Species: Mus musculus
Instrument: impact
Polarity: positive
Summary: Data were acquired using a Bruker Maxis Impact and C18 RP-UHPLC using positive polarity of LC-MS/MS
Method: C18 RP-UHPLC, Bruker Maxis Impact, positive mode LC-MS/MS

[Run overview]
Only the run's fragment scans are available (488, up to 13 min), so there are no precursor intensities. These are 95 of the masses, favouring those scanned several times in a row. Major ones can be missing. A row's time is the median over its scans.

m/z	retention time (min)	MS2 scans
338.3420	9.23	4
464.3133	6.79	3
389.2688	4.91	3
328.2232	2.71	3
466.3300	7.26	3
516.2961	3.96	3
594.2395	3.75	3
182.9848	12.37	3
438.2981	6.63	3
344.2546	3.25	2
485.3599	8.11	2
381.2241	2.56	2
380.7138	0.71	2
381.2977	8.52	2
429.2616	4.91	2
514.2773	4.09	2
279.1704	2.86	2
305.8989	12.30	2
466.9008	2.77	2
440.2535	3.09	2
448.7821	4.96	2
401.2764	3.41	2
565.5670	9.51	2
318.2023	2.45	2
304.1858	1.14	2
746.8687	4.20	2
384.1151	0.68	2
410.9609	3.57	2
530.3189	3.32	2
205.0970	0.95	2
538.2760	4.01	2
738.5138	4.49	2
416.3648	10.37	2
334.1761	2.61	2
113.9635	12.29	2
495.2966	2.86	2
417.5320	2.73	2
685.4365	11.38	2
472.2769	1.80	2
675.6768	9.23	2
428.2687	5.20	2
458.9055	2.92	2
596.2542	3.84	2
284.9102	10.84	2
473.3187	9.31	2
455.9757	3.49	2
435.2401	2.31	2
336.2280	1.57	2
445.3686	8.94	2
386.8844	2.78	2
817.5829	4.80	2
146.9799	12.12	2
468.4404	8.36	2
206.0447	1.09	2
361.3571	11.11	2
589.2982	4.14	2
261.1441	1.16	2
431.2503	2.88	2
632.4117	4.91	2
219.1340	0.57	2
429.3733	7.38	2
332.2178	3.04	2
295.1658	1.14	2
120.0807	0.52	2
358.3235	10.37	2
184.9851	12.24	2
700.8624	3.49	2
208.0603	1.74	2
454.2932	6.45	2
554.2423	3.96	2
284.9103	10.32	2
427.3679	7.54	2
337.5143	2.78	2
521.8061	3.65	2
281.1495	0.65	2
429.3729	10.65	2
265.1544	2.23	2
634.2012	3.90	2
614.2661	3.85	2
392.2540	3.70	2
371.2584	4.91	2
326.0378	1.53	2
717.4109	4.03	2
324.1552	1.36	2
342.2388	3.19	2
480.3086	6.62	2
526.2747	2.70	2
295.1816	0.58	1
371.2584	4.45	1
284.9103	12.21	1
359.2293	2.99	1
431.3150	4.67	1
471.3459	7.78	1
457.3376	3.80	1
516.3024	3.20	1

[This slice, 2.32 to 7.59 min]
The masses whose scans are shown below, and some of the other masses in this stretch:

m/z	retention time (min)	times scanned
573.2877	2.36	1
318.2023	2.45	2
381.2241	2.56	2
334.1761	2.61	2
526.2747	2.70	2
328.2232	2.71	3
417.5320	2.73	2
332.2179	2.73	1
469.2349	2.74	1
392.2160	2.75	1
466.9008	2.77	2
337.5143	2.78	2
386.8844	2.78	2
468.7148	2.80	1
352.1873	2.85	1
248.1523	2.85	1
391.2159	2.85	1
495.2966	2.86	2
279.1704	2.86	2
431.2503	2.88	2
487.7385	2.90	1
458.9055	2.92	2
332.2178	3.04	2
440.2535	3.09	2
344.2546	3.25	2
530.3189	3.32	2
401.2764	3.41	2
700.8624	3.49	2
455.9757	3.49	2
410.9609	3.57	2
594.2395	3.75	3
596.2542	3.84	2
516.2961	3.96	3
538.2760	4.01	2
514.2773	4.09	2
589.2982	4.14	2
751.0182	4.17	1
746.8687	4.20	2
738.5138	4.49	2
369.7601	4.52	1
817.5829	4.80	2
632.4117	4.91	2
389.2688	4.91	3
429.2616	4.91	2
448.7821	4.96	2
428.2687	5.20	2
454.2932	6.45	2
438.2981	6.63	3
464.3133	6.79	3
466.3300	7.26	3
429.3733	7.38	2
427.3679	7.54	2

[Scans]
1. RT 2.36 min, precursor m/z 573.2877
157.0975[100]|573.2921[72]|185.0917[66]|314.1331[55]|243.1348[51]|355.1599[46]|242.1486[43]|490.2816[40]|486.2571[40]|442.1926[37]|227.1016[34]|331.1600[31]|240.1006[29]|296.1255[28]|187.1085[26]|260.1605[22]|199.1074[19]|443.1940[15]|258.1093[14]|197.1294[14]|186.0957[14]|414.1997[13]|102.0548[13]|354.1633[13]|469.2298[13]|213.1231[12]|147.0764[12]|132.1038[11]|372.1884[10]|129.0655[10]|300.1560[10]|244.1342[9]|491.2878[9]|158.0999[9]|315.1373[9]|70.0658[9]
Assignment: By mass alone: 147.0764 C5H11N2O3+, 129.0655 C5H9N2O2+, 102.0548 C4H8NO2+, 70.0658 C4H8N+.

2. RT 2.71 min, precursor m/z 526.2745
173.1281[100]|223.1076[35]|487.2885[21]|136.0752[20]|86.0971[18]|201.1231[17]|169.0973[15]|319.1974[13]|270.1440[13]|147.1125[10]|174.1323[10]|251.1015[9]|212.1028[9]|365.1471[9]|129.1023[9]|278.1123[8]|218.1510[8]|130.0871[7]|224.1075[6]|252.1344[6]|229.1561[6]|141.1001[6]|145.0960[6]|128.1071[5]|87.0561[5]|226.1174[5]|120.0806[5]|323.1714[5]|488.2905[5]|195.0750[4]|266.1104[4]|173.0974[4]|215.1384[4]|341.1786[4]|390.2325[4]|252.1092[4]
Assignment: By mass alone: 169.0973 C8H13N2O2+, 147.1125 C6H15N2O2+, 129.1023 C6H13N2O+, 128.1071 C7H14NO+, 86.0971 C5H12N+. Commonly read as 86.0971 (leucine or isoleucine immonium), though other structures fit.

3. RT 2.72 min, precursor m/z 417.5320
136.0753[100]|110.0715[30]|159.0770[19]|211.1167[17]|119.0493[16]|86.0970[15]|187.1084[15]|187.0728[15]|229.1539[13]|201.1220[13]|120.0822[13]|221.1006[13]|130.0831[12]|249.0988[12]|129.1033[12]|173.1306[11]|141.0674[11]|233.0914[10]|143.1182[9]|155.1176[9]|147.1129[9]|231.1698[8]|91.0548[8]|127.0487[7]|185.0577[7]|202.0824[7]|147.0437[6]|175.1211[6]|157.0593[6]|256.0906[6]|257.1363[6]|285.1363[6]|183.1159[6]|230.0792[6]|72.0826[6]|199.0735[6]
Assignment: By mass alone: 155.1176 C8H15N2O+, 147.1129 C6H15N2O2+, 143.1182 C7H15N2O+, 91.0548 C7H7+, 86.0970 C5H12N+. Commonly read as 86.0970 (leucine or isoleucine immonium), though other structures fit.

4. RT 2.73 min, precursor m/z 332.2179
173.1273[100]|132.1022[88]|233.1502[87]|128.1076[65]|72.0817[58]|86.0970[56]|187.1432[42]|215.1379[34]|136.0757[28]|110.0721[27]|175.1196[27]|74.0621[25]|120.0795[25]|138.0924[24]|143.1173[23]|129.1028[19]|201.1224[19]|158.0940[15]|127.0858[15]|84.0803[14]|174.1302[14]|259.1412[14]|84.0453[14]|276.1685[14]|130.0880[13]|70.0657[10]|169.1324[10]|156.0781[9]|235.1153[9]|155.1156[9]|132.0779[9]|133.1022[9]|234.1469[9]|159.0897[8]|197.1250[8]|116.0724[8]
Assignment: Likely formula C15H29N3O5 ([M+H]+, ion C15H30N3O5+). Class: Polypeptides.
Assigned peaks: 233.1502 = C10H21N2O4+ loss of C5H9NO | 215.1379 = C10H19N2O3+ loss of C5H11NO2 | 201.1224 = C9H17N2O3+ loss of C6H13NO2 | 187.1432 = C9H19N2O2+ loss of C6H11NO3 | 173.1273 = C8H17N2O2+ loss of C7H13NO3 | 169.1324 = C9H17N2O+ loss of C6H13NO4 | 143.1173 = C7H15N2O+ loss of C8H15NO4 | 136.0757 = C8H10NO+ | 132.1022 = C6H14NO2+ | 129.1028 = C6H13N2O+ | 128.1076 = C7H14NO+ | 127.0858 = C6H11N2O+ | 86.0970 = C5H12N+ | 84.0803 = C5H10N+ | 72.0817 = C4H10N+ | 70.0657 = C4H8N+
Possible structures for C15H29N3O5 [M+H]+ (probability): Val-Thr-Ile, CCC(C)C(NC(=O)C(NC(=O)C(N)C(C)C)C(C)O)C(=O)O (9%) | Val-Thr-Leu, CC(C)CC(NC(=O)C(NC(=O)C(N)C(C)C)C(C)O)C(=O)O (4%) | none of these (87%)

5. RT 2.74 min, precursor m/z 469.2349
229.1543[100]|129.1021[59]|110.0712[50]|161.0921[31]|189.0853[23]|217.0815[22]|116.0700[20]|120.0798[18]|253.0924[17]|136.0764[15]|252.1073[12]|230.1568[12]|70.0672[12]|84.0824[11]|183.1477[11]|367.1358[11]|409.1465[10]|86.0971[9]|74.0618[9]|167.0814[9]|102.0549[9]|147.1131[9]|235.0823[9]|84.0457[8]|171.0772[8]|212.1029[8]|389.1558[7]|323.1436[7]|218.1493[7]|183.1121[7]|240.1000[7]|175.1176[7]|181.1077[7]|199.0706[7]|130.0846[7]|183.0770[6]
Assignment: By mass alone: 167.0814 C8H11N2O2+, 161.0921 C6H13N2O3+, 147.1131 C6H15N2O2+, 129.1021 C6H13N2O+, 116.0700 C5H10NO2+, 110.0712 C5H8N3+, 102.0549 C4H8NO2+, 86.0971 C5H12N+. Commonly read as 110.0712 (histidine immonium), though other structures fit.

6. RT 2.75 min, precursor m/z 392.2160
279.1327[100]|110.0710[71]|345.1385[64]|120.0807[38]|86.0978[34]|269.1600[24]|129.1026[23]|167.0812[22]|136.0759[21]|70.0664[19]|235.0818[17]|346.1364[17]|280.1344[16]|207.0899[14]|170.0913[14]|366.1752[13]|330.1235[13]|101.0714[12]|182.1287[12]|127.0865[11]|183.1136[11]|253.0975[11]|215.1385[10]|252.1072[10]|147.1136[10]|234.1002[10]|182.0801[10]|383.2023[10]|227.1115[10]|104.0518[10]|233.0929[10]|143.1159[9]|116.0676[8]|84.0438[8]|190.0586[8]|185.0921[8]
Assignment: Tentative composition C20H30N3O5+. This scan alone may not settle the call.
Assigned peaks: 279.1327 = C14H19N2O4+ loss of C6H11NO | 234.1002 = C12H14N2O3+• | 233.0929 = C12H13N2O3+ loss of C8H17NO2 | 215.1385 = C10H19N2O3+ loss of C10H11NO2 | 185.0921 = C8H13N2O3+ | 183.1136 = C9H15N2O2+ | 182.1287 = C9H16N3O+ | 182.0801 = C9H12NO3+ | 170.0913 = C7H12N3O2+ | 167.0812 = C8H11N2O2+ | 147.1136 = C6H15N2O2+ | 136.0759 = C8H10NO+ | 129.1026 = C6H13N2O+ | 127.0865 = C6H11N2O+ | 110.0710 = C5H8N3+ | 101.0714 = C4H9N2O+ | 84.0438 = C4H6NO+

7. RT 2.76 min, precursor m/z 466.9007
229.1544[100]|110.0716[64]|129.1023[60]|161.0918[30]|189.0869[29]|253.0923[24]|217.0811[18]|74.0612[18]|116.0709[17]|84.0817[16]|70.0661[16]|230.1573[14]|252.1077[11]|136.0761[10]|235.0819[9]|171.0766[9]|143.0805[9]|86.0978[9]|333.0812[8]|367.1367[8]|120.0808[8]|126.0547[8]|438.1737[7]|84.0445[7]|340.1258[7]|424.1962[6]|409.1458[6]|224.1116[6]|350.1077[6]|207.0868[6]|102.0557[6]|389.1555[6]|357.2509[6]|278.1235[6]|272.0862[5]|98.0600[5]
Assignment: By mass alone: 171.0766 C7H11N2O3+, 161.0918 C6H13N2O3+, 136.0761 C8H10NO+, 129.1023 C6H13N2O+, 126.0547 C6H8NO2+, 116.0709 C5H10NO2+, 98.0600 C5H8NO+, 84.0445 C4H6NO+.

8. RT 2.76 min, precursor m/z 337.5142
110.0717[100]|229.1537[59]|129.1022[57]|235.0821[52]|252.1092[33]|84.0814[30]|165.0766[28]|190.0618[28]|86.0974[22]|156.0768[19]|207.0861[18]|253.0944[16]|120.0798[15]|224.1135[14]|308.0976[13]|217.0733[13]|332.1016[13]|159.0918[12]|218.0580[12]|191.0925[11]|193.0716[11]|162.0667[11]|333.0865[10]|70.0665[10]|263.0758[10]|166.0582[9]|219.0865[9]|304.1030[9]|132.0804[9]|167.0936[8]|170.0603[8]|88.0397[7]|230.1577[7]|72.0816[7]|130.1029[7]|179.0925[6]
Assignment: By mass alone: 132.0804 C9H10N+, 129.1022 C6H13N2O+, 88.0397 C3H6NO2+, 84.0814 C5H10N+. Commonly read as 84.0814 (lysine or pipecolate immonium), though other structures fit.

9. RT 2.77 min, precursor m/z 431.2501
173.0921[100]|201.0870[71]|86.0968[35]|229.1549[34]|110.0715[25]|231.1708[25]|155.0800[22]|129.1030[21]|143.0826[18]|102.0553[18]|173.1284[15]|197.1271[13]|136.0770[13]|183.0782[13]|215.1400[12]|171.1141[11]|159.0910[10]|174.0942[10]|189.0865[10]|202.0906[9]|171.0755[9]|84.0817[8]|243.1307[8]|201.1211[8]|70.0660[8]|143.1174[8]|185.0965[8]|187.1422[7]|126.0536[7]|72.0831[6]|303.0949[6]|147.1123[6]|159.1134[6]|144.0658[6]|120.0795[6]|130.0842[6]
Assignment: Likely formula C19H34N4O7 ([M+H]+, ion C19H35N4O7+). This scan alone may not settle the call.
Assigned peaks: 243.1307 = C6H19N4O6+ loss of C13H16O | 231.1708 = C11H23N2O3+ | 229.1549 = C11H21N2O3+ | 201.0870 = C8H13N2O4+ | 189.0865 = C7H13N2O4+ | 185.0965 = C13H13O+ | 183.0782 = C11H9N3+• | 173.1284 = C8H17N2O2+ | 173.0921 = C7H13N2O3+ | 171.0755 = C7H11N2O3+ | 159.1134 = C7H15N2O2+ | 159.0910 = C10H11N2+ | 147.1123 = C6H15N2O2+ | 144.0658 = C6H10NO3+ | 143.1174 = C7H15N2O+ | 129.1030 = C6H13N2O+ | 110.0715 = C5H8N3+ | 102.0553 = C4H8NO2+ | 86.0968 = C5H12N+ | 70.0660 = C4H8N+

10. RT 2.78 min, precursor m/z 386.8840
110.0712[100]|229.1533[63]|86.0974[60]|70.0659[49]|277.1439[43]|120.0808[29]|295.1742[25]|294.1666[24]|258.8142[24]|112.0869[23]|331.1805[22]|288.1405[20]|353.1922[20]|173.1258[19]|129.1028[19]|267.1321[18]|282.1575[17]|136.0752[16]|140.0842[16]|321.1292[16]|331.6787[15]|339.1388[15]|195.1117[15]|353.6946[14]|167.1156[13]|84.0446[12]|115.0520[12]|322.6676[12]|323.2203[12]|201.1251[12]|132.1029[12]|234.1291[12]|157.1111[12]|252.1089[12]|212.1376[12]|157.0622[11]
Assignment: By mass alone: 129.1028 C6H13N2O+, 112.0869 C5H10N3+, 110.0712 C5H8N3+, 84.0446 C4H6NO+. Commonly read as 110.0712 (histidine immonium), though other structures fit.

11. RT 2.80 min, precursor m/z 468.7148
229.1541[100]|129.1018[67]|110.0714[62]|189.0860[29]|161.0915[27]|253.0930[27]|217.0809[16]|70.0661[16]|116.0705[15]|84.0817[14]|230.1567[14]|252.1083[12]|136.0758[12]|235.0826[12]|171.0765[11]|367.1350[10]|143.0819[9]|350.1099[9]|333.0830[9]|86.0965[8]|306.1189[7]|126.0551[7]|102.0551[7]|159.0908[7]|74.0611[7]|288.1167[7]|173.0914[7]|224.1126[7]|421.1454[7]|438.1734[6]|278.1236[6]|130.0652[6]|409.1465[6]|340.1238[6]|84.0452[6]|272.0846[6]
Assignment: By mass alone: 173.0914 C7H13N2O3+, 171.0765 C7H11N2O3+, 161.0915 C6H13N2O3+, 159.0908 C10H11N2+, 136.0758 C8H10NO+, 130.0652 C9H8N+, 126.0551 C6H8NO2+, 116.0705 C5H10NO2+, 102.0551 C4H8NO2+, 86.0965 C5H12N+.

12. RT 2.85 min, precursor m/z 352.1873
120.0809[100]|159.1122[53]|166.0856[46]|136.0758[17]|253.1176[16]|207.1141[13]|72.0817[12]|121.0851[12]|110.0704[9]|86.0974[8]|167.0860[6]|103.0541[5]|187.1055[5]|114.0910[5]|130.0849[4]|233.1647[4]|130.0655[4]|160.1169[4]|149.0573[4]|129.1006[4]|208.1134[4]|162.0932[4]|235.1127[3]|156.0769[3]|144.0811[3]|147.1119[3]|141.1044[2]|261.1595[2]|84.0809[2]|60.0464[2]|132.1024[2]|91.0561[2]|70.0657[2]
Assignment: Tentatively Val-Ser-Phe, CC(C)C(N)C(=O)NC(CO)C(=O)NC(Cc1ccccc1)C(=O)O or a related isomer (C17H25N3O5, [M+H]+).
Assigned peaks: 253.1176 = C12H17N2O4+ loss of C5H9NO | 233.1647 = C14H21N2O+ loss of C3H5NO4 | 166.0856 = C9H12NO2+ loss of C8H14N2O3 | 159.1122 = C7H15N2O2+ loss of C10H11NO3 | 136.0758 = C8H10NO+ | 130.0655 = C9H8N+ | 114.0910 = C6H12NO+ | 110.0704 = C5H8N3+ | 103.0541 = C8H7+

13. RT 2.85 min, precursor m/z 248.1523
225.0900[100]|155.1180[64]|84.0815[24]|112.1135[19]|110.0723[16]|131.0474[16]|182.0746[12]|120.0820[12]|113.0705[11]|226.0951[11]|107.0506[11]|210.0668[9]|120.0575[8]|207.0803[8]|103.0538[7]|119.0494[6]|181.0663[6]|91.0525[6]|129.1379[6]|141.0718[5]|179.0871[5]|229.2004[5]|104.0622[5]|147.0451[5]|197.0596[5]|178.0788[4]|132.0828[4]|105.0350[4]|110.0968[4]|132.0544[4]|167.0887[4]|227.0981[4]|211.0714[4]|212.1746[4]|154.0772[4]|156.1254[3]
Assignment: By mass alone: 155.1180 C8H15N2O+, 129.1379 C7H17N2+, 113.0705 C5H9N2O+.

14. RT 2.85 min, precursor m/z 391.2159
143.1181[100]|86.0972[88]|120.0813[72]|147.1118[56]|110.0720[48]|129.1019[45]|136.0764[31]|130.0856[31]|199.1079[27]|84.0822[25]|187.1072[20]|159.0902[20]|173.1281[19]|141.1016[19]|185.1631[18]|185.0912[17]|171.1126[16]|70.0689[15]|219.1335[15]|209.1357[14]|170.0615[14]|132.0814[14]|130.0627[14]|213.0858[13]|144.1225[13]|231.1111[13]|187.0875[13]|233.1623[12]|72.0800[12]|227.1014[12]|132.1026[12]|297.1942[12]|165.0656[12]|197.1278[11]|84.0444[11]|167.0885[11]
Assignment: By mass alone: 171.1126 C8H15N2O2+, 143.1181 C7H15N2O+, 132.1026 C6H14NO2+, 132.0814 C9H10N+, 84.0444 C4H6NO+, 72.0800 C4H10N+.

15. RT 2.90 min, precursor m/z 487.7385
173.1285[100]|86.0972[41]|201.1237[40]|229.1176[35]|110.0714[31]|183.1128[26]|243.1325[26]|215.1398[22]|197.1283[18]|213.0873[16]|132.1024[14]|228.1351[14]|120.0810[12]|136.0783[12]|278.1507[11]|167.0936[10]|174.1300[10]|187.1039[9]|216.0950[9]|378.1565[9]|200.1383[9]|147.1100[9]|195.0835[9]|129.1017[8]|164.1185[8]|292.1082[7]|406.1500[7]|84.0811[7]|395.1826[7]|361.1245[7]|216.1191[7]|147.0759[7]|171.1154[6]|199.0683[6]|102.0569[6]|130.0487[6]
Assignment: By mass alone: 173.1285 C8H17N2O2+, 147.0759 C5H11N2O3+, 132.1024 C6H14NO2+, 84.0811 C5H10N+.

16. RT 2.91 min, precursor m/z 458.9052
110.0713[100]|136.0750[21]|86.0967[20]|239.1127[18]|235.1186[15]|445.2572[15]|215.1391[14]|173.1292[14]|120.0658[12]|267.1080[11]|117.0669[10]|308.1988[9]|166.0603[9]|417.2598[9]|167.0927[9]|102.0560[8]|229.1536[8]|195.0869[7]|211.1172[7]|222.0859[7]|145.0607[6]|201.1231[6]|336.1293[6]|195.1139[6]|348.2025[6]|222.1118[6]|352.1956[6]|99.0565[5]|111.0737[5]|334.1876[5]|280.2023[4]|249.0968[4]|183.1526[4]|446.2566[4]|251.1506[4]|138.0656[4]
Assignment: By mass alone: 167.0927 C7H11N4O+, 145.0607 C5H9N2O3+, 110.0713 C5H8N3+, 86.0967 C5H12N+. Commonly read as 110.0713 (histidine immonium), 86.0967 (leucine or isoleucine immonium), though other structures fit.

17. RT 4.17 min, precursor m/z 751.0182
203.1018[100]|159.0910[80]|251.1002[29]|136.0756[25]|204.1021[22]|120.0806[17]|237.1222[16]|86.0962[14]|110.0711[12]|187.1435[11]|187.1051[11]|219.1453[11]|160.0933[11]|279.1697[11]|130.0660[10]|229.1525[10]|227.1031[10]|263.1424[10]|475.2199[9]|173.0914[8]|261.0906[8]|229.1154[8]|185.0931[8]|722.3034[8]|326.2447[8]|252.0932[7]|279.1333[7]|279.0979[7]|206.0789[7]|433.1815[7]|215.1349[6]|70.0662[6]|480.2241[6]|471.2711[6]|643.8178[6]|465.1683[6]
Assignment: By mass alone: 173.0914 C7H13N2O3+, 159.0910 C10H11N2+, 136.0756 C8H10NO+, 110.0711 C5H8N3+, 86.0962 C5H12N+. Commonly read as 159.0910 (tryptophan immonium), 136.0756 (tyrosine immonium), though other structures fit.

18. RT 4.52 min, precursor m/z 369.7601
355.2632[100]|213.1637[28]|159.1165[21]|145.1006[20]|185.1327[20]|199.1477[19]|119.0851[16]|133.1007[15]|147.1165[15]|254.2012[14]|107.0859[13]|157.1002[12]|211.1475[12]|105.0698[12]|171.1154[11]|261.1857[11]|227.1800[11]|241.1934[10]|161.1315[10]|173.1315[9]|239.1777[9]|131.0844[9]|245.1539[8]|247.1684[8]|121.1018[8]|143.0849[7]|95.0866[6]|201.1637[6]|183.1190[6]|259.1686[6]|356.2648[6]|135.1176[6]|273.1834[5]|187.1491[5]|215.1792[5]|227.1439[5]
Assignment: By mass alone: 159.1165 C12H15+, 147.1165 C11H15+, 145.1006 C11H13+, 143.0849 C11H11+, 133.1007 C10H13+, 121.1018 C9H13+, 119.0851 C9H11+, 107.0859 C8H11+, 105.0698 C8H9+.

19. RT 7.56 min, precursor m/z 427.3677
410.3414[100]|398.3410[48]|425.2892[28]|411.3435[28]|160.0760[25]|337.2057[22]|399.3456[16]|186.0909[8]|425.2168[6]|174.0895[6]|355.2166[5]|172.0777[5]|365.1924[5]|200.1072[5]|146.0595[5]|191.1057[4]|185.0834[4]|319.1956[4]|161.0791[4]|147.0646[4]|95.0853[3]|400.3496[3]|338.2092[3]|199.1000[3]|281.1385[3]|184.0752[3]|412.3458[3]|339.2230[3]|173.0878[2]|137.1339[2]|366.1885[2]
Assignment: Precursor loses NH3 to 410.3414. Ranked ion formulas (unconfirmed): C28H47N2O+ 0.93. Top candidate: [M+H]+ of C28H46N2O. Assuming C28H47N2O+: assigned ions: 410.3414 C28H44NO+, 398.3410 C27H44NO+, 200.1072 C13H14NO+, 186.0909 C12H12NO+, 160.0760 C10H10NO+, 146.0595 C9H8NO+.

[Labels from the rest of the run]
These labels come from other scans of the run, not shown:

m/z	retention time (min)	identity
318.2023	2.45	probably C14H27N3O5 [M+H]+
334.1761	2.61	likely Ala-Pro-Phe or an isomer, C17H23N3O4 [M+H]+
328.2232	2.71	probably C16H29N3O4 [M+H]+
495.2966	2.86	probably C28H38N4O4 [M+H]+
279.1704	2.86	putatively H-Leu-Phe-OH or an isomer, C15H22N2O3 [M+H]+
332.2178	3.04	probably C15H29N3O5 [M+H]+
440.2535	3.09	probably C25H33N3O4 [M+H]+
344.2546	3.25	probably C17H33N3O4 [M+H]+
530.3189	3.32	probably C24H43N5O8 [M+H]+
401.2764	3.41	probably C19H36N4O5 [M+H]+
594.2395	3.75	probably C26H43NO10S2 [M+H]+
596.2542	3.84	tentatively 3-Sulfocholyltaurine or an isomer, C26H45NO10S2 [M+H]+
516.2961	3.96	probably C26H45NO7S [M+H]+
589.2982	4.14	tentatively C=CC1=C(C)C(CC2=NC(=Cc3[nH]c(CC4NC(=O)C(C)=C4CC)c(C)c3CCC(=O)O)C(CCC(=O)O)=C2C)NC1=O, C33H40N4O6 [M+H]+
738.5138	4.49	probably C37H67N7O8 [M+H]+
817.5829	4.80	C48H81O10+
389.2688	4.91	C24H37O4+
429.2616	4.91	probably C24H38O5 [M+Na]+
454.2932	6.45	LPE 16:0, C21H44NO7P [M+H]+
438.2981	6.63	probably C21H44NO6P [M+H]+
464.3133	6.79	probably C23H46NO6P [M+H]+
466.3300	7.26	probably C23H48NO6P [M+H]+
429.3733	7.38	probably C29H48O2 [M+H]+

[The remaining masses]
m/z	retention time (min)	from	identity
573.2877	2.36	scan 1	unlabelled
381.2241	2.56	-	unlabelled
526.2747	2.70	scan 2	unlabelled
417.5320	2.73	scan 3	unlabelled
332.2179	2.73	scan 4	probably C15H29N3O5 [M+H]+
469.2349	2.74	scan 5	unlabelled
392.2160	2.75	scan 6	tentatively C20H30N3O5+
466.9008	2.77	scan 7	unlabelled
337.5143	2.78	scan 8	unlabelled
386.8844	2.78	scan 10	unlabelled
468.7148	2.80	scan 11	unlabelled
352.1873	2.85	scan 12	tentatively Val-Ser-Phe or an isomer, C17H25N3O5 [M+H]+
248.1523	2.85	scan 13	unlabelled
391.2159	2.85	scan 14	unlabelled
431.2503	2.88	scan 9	probably C19H34N4O7 [M+H]+
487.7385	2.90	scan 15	unlabelled
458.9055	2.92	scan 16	unlabelled
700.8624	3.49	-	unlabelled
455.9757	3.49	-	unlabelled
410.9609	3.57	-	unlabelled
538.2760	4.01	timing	probably [M+Na]+ of the molecule that gives 516.2961 (C26H45NO7S)
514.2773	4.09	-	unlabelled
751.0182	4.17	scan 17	unlabelled
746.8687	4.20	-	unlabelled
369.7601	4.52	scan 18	unlabelled
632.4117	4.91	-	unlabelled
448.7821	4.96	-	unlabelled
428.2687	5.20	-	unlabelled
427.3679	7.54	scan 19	unlabelled

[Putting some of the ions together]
- At 3.96 min, 2 masses probably come from one molecule, C26H45NO7S: 516.2961 [M+H]+ and 538.2760 [M+Na]+.